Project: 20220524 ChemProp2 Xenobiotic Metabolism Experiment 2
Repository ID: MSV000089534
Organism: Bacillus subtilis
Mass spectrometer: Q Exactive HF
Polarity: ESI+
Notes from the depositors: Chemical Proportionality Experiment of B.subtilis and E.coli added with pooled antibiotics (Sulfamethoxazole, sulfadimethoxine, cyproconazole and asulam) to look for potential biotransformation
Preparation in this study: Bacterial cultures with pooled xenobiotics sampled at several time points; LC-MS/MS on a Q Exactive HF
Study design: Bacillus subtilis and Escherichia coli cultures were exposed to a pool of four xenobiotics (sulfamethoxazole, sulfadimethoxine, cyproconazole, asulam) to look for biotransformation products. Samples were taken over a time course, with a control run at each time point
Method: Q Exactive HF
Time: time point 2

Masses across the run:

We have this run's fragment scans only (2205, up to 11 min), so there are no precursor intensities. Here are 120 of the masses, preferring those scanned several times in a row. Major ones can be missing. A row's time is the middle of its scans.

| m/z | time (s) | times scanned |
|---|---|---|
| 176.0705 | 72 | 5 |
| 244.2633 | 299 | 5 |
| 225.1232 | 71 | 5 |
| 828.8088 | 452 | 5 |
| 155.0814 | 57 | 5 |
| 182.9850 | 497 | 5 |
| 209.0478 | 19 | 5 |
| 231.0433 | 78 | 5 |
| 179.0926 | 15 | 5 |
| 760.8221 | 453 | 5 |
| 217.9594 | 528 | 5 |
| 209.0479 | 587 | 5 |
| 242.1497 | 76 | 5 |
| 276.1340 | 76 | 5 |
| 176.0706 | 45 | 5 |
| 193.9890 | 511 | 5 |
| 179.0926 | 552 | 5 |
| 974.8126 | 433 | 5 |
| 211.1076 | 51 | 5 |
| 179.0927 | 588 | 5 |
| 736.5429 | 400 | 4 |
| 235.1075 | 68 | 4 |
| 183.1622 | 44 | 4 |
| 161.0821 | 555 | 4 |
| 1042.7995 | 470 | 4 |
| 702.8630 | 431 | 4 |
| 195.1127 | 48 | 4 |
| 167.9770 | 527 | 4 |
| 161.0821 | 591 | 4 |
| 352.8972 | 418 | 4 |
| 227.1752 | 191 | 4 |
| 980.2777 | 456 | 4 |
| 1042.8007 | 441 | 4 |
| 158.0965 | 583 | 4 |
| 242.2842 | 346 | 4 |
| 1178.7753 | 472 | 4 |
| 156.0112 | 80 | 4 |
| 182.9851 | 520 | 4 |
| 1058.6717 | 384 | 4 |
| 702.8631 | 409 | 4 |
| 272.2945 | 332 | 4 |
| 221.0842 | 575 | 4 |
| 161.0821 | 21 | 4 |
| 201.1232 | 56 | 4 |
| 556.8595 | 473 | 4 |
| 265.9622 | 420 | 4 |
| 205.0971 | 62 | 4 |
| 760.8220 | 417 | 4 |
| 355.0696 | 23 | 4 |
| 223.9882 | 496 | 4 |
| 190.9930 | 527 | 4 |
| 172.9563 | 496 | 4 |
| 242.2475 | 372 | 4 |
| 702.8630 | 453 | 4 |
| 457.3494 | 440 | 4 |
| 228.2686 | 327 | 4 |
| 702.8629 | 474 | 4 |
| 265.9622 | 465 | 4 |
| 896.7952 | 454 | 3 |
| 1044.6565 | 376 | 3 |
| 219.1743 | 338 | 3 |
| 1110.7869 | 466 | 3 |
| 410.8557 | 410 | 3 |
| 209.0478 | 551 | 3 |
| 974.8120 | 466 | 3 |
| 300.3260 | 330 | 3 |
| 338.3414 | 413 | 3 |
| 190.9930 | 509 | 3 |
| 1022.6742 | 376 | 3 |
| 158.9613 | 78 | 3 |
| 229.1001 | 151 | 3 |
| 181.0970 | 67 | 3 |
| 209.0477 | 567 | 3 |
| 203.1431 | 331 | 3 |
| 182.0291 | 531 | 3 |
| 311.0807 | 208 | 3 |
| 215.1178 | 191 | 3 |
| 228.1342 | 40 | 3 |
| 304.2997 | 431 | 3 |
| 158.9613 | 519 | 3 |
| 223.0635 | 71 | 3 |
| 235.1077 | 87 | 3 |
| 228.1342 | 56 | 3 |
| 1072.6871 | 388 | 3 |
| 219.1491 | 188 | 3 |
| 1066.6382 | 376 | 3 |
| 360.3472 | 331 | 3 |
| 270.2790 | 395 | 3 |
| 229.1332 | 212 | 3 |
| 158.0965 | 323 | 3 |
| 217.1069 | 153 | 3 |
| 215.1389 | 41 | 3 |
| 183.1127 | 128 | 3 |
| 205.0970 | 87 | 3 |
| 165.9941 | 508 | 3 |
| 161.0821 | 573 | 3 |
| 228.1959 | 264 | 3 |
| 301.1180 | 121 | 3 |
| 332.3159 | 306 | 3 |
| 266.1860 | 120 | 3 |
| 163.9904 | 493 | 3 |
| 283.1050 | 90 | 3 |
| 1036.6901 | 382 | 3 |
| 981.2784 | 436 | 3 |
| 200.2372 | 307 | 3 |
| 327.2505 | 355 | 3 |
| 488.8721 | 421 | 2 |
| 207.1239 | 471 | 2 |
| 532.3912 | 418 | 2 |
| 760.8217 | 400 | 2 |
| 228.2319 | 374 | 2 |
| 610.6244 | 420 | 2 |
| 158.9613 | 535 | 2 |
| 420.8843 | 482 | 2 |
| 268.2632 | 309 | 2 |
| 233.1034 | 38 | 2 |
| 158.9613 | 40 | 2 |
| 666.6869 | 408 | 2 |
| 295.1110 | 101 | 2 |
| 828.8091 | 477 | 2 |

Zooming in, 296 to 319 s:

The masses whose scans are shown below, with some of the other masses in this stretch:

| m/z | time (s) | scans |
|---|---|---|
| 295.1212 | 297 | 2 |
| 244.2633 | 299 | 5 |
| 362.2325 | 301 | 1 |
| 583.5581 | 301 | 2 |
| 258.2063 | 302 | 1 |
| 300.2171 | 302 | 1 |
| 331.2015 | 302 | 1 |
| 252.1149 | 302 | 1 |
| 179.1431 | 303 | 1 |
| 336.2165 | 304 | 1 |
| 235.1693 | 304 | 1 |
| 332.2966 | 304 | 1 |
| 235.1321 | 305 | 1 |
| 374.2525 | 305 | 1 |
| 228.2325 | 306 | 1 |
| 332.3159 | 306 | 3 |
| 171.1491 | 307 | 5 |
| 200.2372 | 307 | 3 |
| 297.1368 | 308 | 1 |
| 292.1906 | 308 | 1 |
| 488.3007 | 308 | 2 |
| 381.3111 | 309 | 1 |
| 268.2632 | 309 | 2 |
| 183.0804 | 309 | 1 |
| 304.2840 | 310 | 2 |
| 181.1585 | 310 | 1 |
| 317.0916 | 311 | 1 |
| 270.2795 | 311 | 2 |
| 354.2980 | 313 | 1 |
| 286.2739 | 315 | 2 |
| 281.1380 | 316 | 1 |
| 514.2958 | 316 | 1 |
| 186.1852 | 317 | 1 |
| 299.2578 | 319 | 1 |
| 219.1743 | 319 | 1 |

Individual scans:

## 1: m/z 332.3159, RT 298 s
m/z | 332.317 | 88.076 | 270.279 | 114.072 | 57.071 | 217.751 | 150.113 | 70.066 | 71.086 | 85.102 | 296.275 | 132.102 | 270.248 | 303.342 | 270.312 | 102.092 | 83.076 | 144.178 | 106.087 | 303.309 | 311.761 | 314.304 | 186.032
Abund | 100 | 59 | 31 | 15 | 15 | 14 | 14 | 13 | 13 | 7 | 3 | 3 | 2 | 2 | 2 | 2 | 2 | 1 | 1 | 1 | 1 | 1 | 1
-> Ion C19H42NO3+, likely [M+H]+ of C19H41NO3; structure open. (p = 0.90).
Peak assignments:
  m/z 57.071 C4H9+
  m/z 70.066 C4H8N+
  m/z 71.086 C5H11+
  m/z 85.102 C6H13+
  m/z 88.076 C4H10NO+
  m/z 132.102 C6H14NO2+
  m/z 150.113 C6H16NO3+
  m/z 270.279 C17H36NO+ (C2H6O2 lost)
  m/z 332.317 C19H42NO3+ precursor
Structure candidates for C19H41NO3 [M+H]+, most likely first:
  CCCCCCCCCCCCCN(CCO)CCOCCO (in silico) 18%
  none of these 82%

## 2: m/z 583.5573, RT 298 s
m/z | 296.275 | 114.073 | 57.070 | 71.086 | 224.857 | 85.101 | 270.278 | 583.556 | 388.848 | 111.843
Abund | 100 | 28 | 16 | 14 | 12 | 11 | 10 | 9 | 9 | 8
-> Low-mass fragments fit 85.101 C6H13+, 57.070 C4H9+. No confident formula. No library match.

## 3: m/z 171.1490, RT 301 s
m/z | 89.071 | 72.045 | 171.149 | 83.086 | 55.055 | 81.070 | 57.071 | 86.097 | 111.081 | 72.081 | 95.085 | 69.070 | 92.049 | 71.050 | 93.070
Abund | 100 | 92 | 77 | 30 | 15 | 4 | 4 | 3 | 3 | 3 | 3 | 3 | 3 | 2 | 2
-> Ion C9H19N2O+, likely [M+H]+ of C9H18N2O; structure open. (p = 0.89).
Peak assignments:
  m/z 55.055 C4H7+
  m/z 72.045 C3H6NO+ (C6H13N lost)
  m/z 83.086 C6H11+ (C3H8N2O lost)
  m/z 89.071 C3H9N2O+ (C6H10 lost)
  m/z 171.149 C9H19N2O+ precursor
Structure candidates for C9H18N2O [M+H]+, most likely first:
  3-Cyclohexyl-1,1-dimethylurea, CN(C)C(=O)NC1CCCCC1 28%
  none of these 72%

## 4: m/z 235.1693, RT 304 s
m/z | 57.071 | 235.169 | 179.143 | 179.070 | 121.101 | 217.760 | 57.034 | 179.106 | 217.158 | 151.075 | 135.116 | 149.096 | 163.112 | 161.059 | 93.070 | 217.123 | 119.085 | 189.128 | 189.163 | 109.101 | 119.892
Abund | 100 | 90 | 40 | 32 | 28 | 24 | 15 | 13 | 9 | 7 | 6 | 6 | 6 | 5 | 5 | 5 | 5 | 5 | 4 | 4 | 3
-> Ion C15H23O2+, likely [M+H]+ of C15H22O2; structure open. (p = 0.95).
Peak assignments:
  m/z 57.034 C3H5O+
  m/z 57.071 C4H9+
  m/z 93.070 C7H9+
  m/z 109.101 C8H13+
  m/z 119.085 C9H11+
  m/z 121.101 C9H13+
  m/z 135.116 C10H15+
  m/z 149.096 C10H13O+ (C5H10O lost)
  m/z 151.075 C9H11O2+ (C6H12 lost)
  m/z 163.112 C11H15O+ (C4H8O lost)
  m/z 179.106 C11H15O2+ (C4H8 lost)
  m/z 179.143 C12H19O+ (C3H4O lost)
  m/z 189.128 C13H17O+ (C2H6O lost)
  m/z 189.163 C14H21+ (CH2O2 lost)
  m/z 217.158 C15H21O+ (H2O lost)
  m/z 235.169 C15H23O2+ precursor

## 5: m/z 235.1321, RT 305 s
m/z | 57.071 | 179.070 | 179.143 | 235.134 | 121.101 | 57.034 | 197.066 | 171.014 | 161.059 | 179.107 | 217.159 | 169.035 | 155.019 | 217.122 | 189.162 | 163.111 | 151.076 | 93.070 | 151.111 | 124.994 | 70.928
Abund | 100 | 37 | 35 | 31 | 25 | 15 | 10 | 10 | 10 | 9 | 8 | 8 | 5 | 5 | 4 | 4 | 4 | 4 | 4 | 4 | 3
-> Ion C14H19O3+, likely [M+H]+ of C14H18O3; structure open. (p = 0.93).
Peak assignments:
  m/z 57.034 C3H5O+
  m/z 57.071 C4H9+
  m/z 93.070 C7H9+
  m/z 121.101 C9H13+
  m/z 151.076 C9H11O2+ (C5H8O lost)
  m/z 151.111 C10H15O+ (C4H4O2 lost)
  m/z 161.059 C10H9O2+ (C4H10O lost)
  m/z 163.111 C11H15O+ (C3H4O2 lost)
  m/z 179.070 C10H11O3+ (C4H8 lost)
  m/z 179.107 C11H15O2+ (C3H4O lost)
  m/z 179.143 C12H19O+ (C2O2 lost)
  m/z 217.122 C14H17O2+ (H2O lost)
  m/z 235.134 C14H19O3+ precursor

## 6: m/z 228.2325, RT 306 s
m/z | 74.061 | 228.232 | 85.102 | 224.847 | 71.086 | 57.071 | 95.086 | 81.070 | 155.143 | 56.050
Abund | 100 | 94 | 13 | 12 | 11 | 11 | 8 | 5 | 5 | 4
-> Ion C14H30NO+, likely [M+H]+ of C14H29NO; structure open. (p = 0.99).
Peak assignments:
  m/z 57.071 C4H9+
  m/z 71.086 C5H11+
  m/z 74.061 C3H8NO+
  m/z 81.070 C6H9+
  m/z 85.102 C6H13+
  m/z 95.086 C7H11+
  m/z 155.143 C10H19O+ (C4H11N lost)
  m/z 228.232 C14H30NO+ precursor
Structure candidates for C14H29NO [M+H]+, most likely first:
  Tetradecanamide, CCCCCCCCCCCCCC(N)=O 26%
  N-undecylpropanamide, CCCCCCCCCCCNC(=O)CC 7%
  N-(9-methyldecyl)propanamide, CCC(=O)NCCCCCCCCC(C)C 7%
  none of these 60%

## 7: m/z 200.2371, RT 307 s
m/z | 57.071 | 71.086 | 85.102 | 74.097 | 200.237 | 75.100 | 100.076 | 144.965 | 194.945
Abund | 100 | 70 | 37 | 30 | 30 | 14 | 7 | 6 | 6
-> The ion is C13H30N+. (p = 1.00).
Peak assignments:
  m/z 57.071 C4H9+
  m/z 71.086 C5H11+
  m/z 74.097 C4H12N+
  m/z 85.102 C6H13+
  m/z 200.237 C13H30N+ precursor

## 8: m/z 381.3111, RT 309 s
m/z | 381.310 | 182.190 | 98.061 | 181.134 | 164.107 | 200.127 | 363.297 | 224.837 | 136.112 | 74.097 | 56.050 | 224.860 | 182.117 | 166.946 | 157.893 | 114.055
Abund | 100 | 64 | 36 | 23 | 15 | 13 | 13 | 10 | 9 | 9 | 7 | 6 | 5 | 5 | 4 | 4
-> Ion C22H41N2O3+, likely [M+H]+ of C22H40N2O3; structure open. (p = 0.85).
Peak assignments:
  m/z 56.050 C3H6N+
  m/z 74.097 C4H12N+
  m/z 98.061 C5H8NO+
  m/z 114.055 C5H8NO2+
  m/z 136.112 C9H14N+
  m/z 164.107 C10H14NO+
  m/z 181.134 C10H17N2O+
  m/z 182.117 C10H16NO2+
  m/z 182.190 C12H24N+
  m/z 381.310 C22H41N2O3+ precursor
Structure candidates for C22H40N2O3 [M+H]+, most likely first:
  CC1(C)CC2(CC(C)(C)N1O)OC1(CCCCCCCCCCC1)NC2=O 29%
  CC1(C)CC2(CC(C)(CO)N1)OC1(CCCCCCCCCCC1)NC2=O (in silico) 4%
  none of these 67%

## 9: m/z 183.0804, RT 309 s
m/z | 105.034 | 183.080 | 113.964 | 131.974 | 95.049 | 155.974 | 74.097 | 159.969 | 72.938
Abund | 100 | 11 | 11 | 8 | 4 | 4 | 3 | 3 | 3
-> Best structure, with high confidence: Benzophenone, O=C(c1ccccc1)c1ccccc1 (C13H10O, [M+H]+). (p = 0.96). Likely class: Benzene and substituted derivatives.
Peak assignments:
  m/z 95.049 C6H7O+ (C7H4 lost)
  m/z 105.034 C7H5O+ benzoyl
  m/z 183.080 C13H11O+ precursor
Structure candidates for C13H10O [M+H]+, most likely first:
  Benzophenone, O=C(c1ccccc1)c1ccccc1 96%
  none of these 4%

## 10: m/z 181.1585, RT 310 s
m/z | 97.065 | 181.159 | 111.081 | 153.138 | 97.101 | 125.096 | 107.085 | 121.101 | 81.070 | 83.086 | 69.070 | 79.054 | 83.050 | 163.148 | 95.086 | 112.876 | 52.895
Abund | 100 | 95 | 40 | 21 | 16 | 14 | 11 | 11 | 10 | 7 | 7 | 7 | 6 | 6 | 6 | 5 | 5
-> The ion is C12H21O+. (p = 1.00).
Peak assignments:
  m/z 69.070 C5H9+
  m/z 79.054 C6H7+
  m/z 81.070 C6H9+
  m/z 83.050 C5H7O+ (C7H14 lost)
  m/z 83.086 C6H11+ (C6H10O lost)
  m/z 95.086 C7H11+ (C5H10O lost)
  m/z 97.065 C6H9O+ (C6H12 lost)
  m/z 97.101 C7H13+ (C5H8O lost)
  m/z 107.085 C8H11+ (C4H10O lost)
  m/z 111.081 C7H11O+ (C5H10 lost)
  m/z 121.101 C9H13+ (C3H8O lost)
  m/z 125.096 C8H13O+ (C4H8 lost)
  m/z 163.148 C12H19+ (H2O lost)
  m/z 181.159 C12H21O+ precursor

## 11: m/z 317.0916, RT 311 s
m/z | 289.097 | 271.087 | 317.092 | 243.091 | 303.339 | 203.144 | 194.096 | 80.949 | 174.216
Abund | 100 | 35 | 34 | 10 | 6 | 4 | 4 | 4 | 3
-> Ion C19H13N2O3+, likely [M+H]+ of C19H12N2O3; structure open. (p = 0.99).
Peak assignments:
  m/z 243.091 C17H11N2+ (C2H2O3 lost)
  m/z 271.087 C18H11N2O+ (CH2O2 lost)
  m/z 289.097 C18H13N2O2+ (CO lost)
  m/z 317.092 C19H13N2O3+ precursor
Structure candidates for C19H12N2O3 [M+H]+, most likely first:
  1-benzoyl-9H-pyrido[3,4-b]indole-3-carboxylic acid, O=C(O)c1cc2c([nH]c3ccccc32)c(C(=O)c2ccccc2)n1 44%
  O=Cc1c2[nH]c3ccc(O)cc3c2cc2[nH]c3ccc(O)cc3c12 7%
  O=Cc1c2[nH]c3ccc(O)cc3c2cc2[nH]c3c(O)cccc3c12 7%
  O=Cc1c2[nH]c3c(O)cccc3c2cc2[nH]c3ccc(O)cc3c12 5%
  none of these 37%

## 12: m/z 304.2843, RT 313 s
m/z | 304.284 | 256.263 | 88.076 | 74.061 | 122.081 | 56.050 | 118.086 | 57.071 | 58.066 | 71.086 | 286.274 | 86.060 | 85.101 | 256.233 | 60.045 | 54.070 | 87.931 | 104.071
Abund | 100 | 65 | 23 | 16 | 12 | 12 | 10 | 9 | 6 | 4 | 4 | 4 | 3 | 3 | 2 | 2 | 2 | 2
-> The ion is C17H38NO3+. (p = 0.98). Likely class: Organonitrogen compounds.
Peak assignments:
  m/z 56.050 C3H6N+
  m/z 57.071 C4H9+
  m/z 58.066 C3H8N+
  m/z 71.086 C5H11+
  m/z 74.061 C3H8NO+
  m/z 85.101 C6H13+
  m/z 86.060 C4H8NO+
  m/z 88.076 C4H10NO+
  m/z 118.086 C5H12NO2+
  m/z 122.081 C4H12NO3+
  m/z 256.263 C16H34NO+ (CH4O2 lost)
  m/z 286.274 C17H36NO2+ (H2O lost)
  m/z 304.284 C17H38NO3+ precursor

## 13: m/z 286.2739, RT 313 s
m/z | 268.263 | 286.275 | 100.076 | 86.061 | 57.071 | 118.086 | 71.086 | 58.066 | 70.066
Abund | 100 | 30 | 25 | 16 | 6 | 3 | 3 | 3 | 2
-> Ion C17H36NO2+, likely [M+H]+ of C17H35NO2; structure open. (p = 0.90).
Peak assignments:
  m/z 57.071 C4H9+
  m/z 86.061 C4H8NO+
  m/z 100.076 C5H10NO+
  m/z 268.263 C17H34NO+ (H2O lost)
  m/z 286.275 C17H36NO2+ precursor

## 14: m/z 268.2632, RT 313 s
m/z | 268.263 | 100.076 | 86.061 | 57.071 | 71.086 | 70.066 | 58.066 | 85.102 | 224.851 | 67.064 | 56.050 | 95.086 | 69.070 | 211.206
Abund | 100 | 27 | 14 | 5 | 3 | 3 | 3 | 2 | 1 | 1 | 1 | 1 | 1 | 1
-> The ion is C17H34NO+. (p = 1.00).
Peak assignments:
  m/z 57.071 C4H9+
  m/z 58.066 C3H8N+
  m/z 70.066 C4H8N+
  m/z 71.086 C5H11+
  m/z 85.102 C6H13+
  m/z 86.061 C4H8NO+
  m/z 100.076 C5H10NO+
  m/z 268.263 C17H34NO+ precursor

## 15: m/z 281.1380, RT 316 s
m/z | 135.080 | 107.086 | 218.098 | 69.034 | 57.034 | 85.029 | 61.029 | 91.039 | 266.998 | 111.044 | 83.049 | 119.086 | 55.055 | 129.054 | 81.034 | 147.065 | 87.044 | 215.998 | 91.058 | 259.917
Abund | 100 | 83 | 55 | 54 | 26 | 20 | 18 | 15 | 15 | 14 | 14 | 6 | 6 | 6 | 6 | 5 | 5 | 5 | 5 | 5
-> The ion is C15H21O5+. (p = 1.00).
Peak assignments:
  m/z 55.055 C4H7+
  m/z 57.034 C3H5O+
  m/z 61.029 C2H5O2+
  m/z 69.034 C4H5O+
  m/z 81.034 C5H5O+
  m/z 83.049 C5H7O+
  m/z 85.029 C4H5O2+
  m/z 87.044 C4H7O2+
  m/z 91.039 C3H7O3+
  m/z 107.086 C8H11+
  m/z 111.044 C6H7O2+
  m/z 119.086 C9H11+
  m/z 129.054 C6H9O3+
  m/z 135.080 C9H11O+
  m/z 147.065 C6H11O4+
Structure candidates for C15H22O6 [M+H-H2O]+, most likely first:
  Cc1ccc(C2OC(CO)C(O)C(C(O)CO)O2)cc1C 27%
  Cc1ccc(C2OCC(O)C(C(O)C(O)CO)O2)cc1C 9%
  Cc1ccc(C2OCC(O)C(C(O)C(O)CO)O2)c(C)c1 7%
  none of these 57%

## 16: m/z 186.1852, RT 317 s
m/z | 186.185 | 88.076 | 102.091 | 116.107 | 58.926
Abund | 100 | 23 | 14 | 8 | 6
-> Ion C11H24NO+, likely [M+H]+ of C11H23NO; structure open. (p = 1.00).
Peak assignments:
  m/z 88.076 C4H10NO+ (C7H14 lost)
  m/z 102.091 C5H12NO+ (C6H12 lost)
  m/z 116.107 C6H14NO+ (C5H10 lost)
  m/z 186.185 C11H24NO+ precursor
Structure candidates for C11H23NO [M+H]+, most likely first:
  undecanamide, CCCCCCCCCCC(N)=O 12%
  N-methyldecanamide, CCCCCCCCCC(=O)NC 5%
  none of these 83%

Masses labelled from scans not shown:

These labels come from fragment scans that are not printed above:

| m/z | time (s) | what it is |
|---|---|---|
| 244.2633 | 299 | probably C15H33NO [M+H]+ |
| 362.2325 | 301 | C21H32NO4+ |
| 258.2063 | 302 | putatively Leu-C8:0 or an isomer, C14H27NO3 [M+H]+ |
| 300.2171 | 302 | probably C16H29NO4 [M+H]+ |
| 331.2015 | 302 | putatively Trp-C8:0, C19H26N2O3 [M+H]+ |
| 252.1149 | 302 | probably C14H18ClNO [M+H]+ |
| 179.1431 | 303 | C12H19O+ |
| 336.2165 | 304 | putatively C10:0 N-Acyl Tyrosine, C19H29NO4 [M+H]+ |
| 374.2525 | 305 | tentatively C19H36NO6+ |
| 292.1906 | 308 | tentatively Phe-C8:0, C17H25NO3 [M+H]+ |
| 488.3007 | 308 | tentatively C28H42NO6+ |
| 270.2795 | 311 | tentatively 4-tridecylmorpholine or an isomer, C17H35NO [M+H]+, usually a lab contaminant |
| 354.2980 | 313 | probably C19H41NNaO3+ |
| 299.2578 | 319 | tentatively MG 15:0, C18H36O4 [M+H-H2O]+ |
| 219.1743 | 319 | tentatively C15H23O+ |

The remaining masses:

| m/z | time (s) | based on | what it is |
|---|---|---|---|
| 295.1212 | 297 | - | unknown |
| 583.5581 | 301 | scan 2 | unknown |
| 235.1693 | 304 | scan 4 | probably C15H22O2 [M+H]+ |
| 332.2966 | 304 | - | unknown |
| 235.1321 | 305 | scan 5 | probably C14H18O3 [M+H]+ |
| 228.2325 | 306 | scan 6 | probably C14H29NO [M+H]+ |
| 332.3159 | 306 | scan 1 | probably C19H41NO3 [M+H]+ |
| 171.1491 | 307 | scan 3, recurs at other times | probably C9H18N2O [M+H]+ (perhaps background, or a peak's tail) |
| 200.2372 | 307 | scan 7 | C13H30N+ |
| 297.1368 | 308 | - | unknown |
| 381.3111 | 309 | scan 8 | probably C22H40N2O3 [M+H]+ |
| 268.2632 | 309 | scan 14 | C17H34NO+ |
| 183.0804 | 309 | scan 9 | Benzophenone, C13H10O [M+H]+, usually a lab contaminant |
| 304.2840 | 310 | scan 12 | C17H38NO3+ |
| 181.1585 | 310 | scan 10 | C12H21O+ |
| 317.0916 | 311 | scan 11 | probably C19H12N2O3 [M+H]+ |
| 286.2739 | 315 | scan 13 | probably C17H35NO2 [M+H]+ |
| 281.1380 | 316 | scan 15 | C15H21O5+ |
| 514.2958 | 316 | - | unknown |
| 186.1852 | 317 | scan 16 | probably C11H23NO [M+H]+ |